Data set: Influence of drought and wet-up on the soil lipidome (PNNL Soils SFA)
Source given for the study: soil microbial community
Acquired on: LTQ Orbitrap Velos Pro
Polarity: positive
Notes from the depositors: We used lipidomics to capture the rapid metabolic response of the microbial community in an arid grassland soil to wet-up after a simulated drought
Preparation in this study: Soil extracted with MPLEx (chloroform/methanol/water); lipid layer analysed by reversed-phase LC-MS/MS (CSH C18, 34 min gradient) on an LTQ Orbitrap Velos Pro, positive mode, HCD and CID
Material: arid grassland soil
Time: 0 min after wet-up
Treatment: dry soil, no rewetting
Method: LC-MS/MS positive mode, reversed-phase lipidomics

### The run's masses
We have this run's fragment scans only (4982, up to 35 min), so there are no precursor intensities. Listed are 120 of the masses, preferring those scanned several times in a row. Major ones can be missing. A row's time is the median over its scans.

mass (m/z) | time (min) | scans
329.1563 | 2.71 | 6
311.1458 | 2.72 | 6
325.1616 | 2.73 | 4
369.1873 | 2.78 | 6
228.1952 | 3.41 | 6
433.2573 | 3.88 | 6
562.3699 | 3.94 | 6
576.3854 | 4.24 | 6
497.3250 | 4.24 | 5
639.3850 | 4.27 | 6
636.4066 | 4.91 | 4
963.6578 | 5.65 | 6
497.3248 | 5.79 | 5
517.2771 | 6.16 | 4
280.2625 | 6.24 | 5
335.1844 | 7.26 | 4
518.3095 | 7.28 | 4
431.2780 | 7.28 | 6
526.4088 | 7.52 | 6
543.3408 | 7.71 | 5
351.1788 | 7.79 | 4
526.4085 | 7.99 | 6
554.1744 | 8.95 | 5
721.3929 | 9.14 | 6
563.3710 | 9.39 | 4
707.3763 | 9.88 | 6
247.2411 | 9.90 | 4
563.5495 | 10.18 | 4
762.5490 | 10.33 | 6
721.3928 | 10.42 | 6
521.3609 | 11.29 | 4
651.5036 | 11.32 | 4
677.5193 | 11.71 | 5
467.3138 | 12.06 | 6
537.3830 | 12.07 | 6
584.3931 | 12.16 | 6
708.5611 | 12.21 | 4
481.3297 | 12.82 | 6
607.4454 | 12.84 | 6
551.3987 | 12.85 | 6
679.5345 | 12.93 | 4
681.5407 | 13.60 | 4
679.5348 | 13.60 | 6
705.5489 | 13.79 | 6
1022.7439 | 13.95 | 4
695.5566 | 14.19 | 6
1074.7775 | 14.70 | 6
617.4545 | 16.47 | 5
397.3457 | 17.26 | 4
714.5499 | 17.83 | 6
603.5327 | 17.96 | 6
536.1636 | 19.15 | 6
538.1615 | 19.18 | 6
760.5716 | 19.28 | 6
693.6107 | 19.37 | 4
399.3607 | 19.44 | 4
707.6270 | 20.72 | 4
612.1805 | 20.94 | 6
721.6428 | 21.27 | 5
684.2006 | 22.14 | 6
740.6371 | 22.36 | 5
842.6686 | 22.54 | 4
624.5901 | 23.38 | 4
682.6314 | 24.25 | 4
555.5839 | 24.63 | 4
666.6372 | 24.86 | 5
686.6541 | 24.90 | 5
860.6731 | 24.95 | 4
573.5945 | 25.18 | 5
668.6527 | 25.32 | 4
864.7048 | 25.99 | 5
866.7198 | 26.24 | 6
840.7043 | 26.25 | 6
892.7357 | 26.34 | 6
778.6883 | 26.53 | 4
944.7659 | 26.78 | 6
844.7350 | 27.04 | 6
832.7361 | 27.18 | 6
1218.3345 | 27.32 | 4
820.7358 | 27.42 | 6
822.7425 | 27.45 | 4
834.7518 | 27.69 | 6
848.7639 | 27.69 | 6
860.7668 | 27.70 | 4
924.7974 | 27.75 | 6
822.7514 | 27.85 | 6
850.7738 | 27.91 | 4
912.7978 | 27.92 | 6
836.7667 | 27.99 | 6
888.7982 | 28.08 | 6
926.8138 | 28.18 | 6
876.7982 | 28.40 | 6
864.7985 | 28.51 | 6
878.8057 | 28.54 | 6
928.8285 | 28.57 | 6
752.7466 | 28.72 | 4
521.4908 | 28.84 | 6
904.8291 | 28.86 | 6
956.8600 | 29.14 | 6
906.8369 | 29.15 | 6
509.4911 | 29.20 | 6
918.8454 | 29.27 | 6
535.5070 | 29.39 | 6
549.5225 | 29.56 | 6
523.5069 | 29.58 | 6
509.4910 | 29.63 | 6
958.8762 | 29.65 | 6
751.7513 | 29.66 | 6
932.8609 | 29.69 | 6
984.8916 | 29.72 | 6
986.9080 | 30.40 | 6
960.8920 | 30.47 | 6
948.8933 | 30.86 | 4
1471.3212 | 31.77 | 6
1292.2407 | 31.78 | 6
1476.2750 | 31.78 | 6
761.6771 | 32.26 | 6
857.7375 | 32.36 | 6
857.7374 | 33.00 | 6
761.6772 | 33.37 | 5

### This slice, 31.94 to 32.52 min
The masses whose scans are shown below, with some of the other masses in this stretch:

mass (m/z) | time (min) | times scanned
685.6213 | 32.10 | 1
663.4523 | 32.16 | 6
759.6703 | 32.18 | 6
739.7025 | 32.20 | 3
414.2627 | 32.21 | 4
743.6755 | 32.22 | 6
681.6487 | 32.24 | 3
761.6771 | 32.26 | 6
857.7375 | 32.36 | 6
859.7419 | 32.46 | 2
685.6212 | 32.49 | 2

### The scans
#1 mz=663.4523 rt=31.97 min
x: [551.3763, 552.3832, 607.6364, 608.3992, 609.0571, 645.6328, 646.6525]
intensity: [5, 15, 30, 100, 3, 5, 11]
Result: [M+H]+ of C42H63O4P, probably Tris(2,4-di-tert-butylphenyl)phosphate, CC(C)(C)c1ccc(OP(=O)(Oc2ccc(C(C)(C)C)cc2C(C)(C)C)Oc2ccc(C(C)(C)C)cc2C(C)(C)C)c(C(C)(C)C)c1. This scan alone may not settle the call.
Assigned peaks:
608.3992 C38H57O4P+•
Candidates for C42H63O4P [M+H]+, with the chance of each:
77% Tris(2,4-di-tert-butylphenyl)phosphate, CC(C)(C)c1ccc(OP(=O)(Oc2ccc(C(C)(C)C)cc2C(C)(C)C)Oc2ccc(C(C)(C)C)cc2C(C)(C)C)c(C(C)(C)C)c1
23% something else

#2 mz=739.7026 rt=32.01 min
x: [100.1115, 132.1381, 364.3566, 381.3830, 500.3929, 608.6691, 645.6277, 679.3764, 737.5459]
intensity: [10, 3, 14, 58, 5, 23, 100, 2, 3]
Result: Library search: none. Candidate ion formulas, none certain: C49H91N2O2+ 0.59. Assuming C49H91N2O2+: fragments: 645.6277 C42H81N2O2+, 608.6691 C41H86NO+, 381.3830 C24H49N2O+, 364.3566 C24H46NO+, 100.1115 C6H14N+.

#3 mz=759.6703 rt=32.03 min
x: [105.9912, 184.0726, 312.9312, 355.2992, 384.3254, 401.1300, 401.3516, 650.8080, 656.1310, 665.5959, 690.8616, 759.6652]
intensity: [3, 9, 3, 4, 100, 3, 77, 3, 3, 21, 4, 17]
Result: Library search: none. Candidate ion formulas, none certain: C44H92N2O5P+ 0.19.

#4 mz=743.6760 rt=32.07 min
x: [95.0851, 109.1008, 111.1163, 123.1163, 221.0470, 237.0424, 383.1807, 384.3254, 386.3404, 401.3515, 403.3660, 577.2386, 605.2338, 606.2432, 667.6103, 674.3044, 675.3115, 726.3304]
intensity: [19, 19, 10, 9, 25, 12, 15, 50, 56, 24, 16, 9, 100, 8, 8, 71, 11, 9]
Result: Best ion formula, uncertain: C49H88N2NaO+. This scan alone may not settle the call.

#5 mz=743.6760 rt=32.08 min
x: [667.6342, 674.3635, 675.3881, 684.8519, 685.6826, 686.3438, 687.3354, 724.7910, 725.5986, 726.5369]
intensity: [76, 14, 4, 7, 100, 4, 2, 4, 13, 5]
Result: Best ion formula, uncertain: C49H88N2NaO+. This scan alone may not settle the call. Much of the strong signal is not assigned to this ion.

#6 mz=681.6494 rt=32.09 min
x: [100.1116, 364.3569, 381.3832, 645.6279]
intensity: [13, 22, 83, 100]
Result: Tentatively CCCCCCC(O)CCCCCCCCCCC(=O)NCCCCCCNC(=O)CCCCCCCCCCC(O)CCCCCC or a related isomer (C42H84N2O4, [M+H]+). Class: Fatty Acyls.
Assigned peaks:
100.1116 C6H14N+
364.3569 C24H46NO+
381.3832 C24H49N2O+
645.6279 C42H81N2O2+ (loss of 2 H2O)

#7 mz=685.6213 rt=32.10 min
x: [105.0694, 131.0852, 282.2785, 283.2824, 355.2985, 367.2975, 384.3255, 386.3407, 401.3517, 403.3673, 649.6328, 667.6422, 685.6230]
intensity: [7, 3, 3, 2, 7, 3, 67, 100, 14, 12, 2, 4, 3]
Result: Best ion formula, uncertain: C44H81N2O3+.
Assigned peaks:
105.0694 C8H9+
355.2985 C25H39O+
384.3255 C26H42NO+
386.3407 C26H44NO+
401.3517 C26H45N2O+
403.3673 C26H47N2O+
685.6230 C44H81N2O3+ (precursor)
Candidates for C44H80N2O3 [M+H]+, with the chance of each:
15% CCCCCCCCCCCCCCCCCC(=O)NCc1cccc(CNC(=O)CCCCCCCCCCC(O)CCCCCC)c1
4% CCCCCCCCCCCCCCCCCC(=O)NCc1ccc(CNC(=O)CCCCCCCCCCC(O)CCCCCC)cc1 (in silico)
81% something else

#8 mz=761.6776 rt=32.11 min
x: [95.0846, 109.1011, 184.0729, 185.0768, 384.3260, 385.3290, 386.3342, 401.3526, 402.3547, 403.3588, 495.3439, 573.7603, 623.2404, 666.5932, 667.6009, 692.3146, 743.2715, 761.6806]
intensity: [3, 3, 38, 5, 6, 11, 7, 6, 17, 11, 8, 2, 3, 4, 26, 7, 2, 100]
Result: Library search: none. Formula: undetermined. Fragments with one fitting formula: 109.1011 C8H13+, 95.0846 C7H11+.

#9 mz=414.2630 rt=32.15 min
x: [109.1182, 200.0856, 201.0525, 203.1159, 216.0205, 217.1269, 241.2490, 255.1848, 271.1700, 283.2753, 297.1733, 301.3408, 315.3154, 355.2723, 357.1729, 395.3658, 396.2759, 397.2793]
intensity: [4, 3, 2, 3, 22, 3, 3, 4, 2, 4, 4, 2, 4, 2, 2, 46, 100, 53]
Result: Best ion formula, uncertain: C25H36NO4+. This scan alone may not settle the call. Much of the strong signal is not assigned to this ion.

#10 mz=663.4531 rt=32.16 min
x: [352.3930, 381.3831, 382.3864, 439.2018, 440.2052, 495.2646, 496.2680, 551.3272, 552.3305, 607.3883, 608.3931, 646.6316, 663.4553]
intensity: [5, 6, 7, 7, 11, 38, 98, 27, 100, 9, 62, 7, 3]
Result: Ion formula C42H64O4P+; adduct and structure open. Much of the strong signal is not assigned to this ion.

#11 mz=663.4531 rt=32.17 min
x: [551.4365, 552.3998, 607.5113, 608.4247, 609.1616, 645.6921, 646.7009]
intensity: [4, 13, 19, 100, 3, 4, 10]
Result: Ion formula C42H64O4P+; adduct and structure open. This scan alone may not settle the call.

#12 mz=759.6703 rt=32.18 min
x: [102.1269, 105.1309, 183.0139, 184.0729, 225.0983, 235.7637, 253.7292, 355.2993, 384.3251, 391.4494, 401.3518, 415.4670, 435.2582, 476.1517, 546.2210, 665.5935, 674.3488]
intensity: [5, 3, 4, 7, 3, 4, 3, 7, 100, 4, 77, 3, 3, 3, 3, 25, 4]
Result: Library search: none. Candidate ion formulas, none certain: C44H92N2O5P+ 0.20.

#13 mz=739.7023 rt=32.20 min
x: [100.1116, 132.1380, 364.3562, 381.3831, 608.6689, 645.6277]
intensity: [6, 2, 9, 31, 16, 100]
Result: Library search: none. Candidate ion formulas, none certain: C49H91N2O2+ 0.49. Fragments with one fitting formula: 100.1116 C6H14N+.

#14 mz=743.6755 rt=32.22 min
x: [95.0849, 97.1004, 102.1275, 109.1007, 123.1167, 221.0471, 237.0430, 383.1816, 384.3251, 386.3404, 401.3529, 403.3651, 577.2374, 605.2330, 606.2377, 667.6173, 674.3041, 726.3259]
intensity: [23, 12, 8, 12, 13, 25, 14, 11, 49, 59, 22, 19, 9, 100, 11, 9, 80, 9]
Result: Best ion formula, uncertain: C49H88N2NaO+. This scan alone may not settle the call.

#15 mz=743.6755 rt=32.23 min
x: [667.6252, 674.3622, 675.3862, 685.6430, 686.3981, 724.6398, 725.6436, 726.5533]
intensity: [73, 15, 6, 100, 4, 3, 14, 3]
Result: Best ion formula, uncertain: C49H88N2NaO+. This scan alone may not settle the call.

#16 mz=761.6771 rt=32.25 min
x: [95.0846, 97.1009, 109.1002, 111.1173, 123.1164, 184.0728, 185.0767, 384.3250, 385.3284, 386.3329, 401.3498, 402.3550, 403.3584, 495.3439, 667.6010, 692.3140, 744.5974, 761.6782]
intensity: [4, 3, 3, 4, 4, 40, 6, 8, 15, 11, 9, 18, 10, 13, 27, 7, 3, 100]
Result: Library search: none. Formula: undetermined. Fragments with one fitting formula: 123.1164 C9H15+, 109.1002 C8H13+, 97.1009 C7H13+, 95.0846 C7H11+.

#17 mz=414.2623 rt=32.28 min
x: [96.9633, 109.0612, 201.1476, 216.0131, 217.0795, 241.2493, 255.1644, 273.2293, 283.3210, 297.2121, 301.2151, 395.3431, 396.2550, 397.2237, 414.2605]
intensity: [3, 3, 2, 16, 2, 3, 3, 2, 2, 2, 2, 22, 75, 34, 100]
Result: Ion formula C25H36NO4+; adduct and structure open. This scan alone may not settle the call.

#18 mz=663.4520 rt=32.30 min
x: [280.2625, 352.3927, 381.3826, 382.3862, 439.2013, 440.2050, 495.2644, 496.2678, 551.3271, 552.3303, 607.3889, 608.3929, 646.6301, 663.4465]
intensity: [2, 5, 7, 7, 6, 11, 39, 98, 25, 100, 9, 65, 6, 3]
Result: Ion formula C42H64O4P+; adduct and structure open. Much of the strong signal is not assigned to this ion.

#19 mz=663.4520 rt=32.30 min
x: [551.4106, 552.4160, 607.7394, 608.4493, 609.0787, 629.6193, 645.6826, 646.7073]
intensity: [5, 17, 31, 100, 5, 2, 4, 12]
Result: Ion formula C42H64O4P+; adduct and structure open. This scan alone may not settle the call. Much of the strong signal is not assigned to this ion.

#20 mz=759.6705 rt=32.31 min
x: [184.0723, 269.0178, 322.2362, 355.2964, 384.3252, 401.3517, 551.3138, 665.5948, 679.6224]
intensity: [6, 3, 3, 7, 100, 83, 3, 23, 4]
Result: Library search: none. Candidate ion formulas, none certain: C44H92N2O5P+ 0.24.

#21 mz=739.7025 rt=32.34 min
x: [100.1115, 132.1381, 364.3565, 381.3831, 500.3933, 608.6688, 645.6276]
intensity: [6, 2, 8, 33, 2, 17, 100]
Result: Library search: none. Candidate ion formulas, none certain: C49H91N2O2+ 0.57. Assuming C49H91N2O2+: fragment formulas: 645.6276 C42H81N2O2+, 608.6688 C41H86NO+, 381.3831 C24H49N2O+, 364.3565 C24H46NO+, 100.1115 C6H14N+.

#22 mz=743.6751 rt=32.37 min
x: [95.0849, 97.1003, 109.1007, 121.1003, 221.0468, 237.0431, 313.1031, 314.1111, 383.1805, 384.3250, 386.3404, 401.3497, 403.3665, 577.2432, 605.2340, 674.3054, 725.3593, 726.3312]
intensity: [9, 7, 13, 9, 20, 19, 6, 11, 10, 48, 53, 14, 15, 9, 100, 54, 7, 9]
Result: Best ion formula, uncertain: C49H88N2NaO+. This scan alone may not settle the call.

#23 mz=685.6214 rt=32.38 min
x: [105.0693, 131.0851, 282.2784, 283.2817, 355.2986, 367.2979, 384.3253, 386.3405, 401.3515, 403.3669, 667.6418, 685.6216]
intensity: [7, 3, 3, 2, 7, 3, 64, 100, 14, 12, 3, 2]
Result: Best ion formula, uncertain: C44H81N2O3+.
Assigned peaks:
105.0693 C8H9+
355.2986 C25H39O+
384.3253 C26H42NO+
386.3405 C26H44NO+
401.3515 C26H45N2O+
403.3669 C26H47N2O+
685.6216 C44H81N2O3+ (precursor)
Candidates for C44H80N2O3 [M+H]+, with the chance of each:
15% CCCCCCCCCCCCCCCCCC(=O)NCc1cccc(CNC(=O)CCCCCCCCCCC(O)CCCCCC)c1
4% CCCCCCCCCCCCCCCCCC(=O)NCc1ccc(CNC(=O)CCCCCCCCCCC(O)CCCCCC)cc1 (in silico)
81% something else

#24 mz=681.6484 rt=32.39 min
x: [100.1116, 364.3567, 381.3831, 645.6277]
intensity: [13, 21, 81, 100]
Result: Ion formula C42H85N2O4+; adduct and structure open. Class: Fatty Acyls.
Assigned peaks:
100.1116 C6H14N+
364.3567 C24H46NO+
381.3831 C24H49N2O+
645.6277 C42H81N2O2+ (loss of 2 H2O)

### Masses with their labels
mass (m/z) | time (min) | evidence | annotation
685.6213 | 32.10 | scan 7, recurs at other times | tentatively C44H81N2O3+ (perhaps background, or a peak's tail)
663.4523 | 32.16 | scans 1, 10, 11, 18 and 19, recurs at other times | likely Tris(2,4-di-tert-butylphenyl)phosphate, C42H63O4P [M+H]+, usually a lab contaminant (perhaps background, or a peak's tail)
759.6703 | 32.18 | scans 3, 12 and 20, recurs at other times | not assigned (perhaps background, or a peak's tail)
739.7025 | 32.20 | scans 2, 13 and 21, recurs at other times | not assigned (perhaps background, or a peak's tail)
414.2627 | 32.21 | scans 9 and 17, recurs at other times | tentatively C25H36NO4+ (the spectrum may be mixed) (perhaps background, or a peak's tail)
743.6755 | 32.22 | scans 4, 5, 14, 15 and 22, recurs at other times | tentatively C49H88N2NaO+ (perhaps background, or a peak's tail)
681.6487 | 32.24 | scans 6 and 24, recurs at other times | tentatively CCCCCCC(O)CCCCCCCCCCC(=O)NCCCCCCNC(=O)CCCCCCCCCCC(O)CCCCCC or an isomer, C42H84N2O4 [M+H]+, usually a lab contaminant (perhaps background, or a peak's tail)
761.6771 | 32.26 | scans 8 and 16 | not assigned
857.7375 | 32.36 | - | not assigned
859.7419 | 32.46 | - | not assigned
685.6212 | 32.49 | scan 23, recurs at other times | tentatively C44H81N2O3+ (perhaps background, or a peak's tail)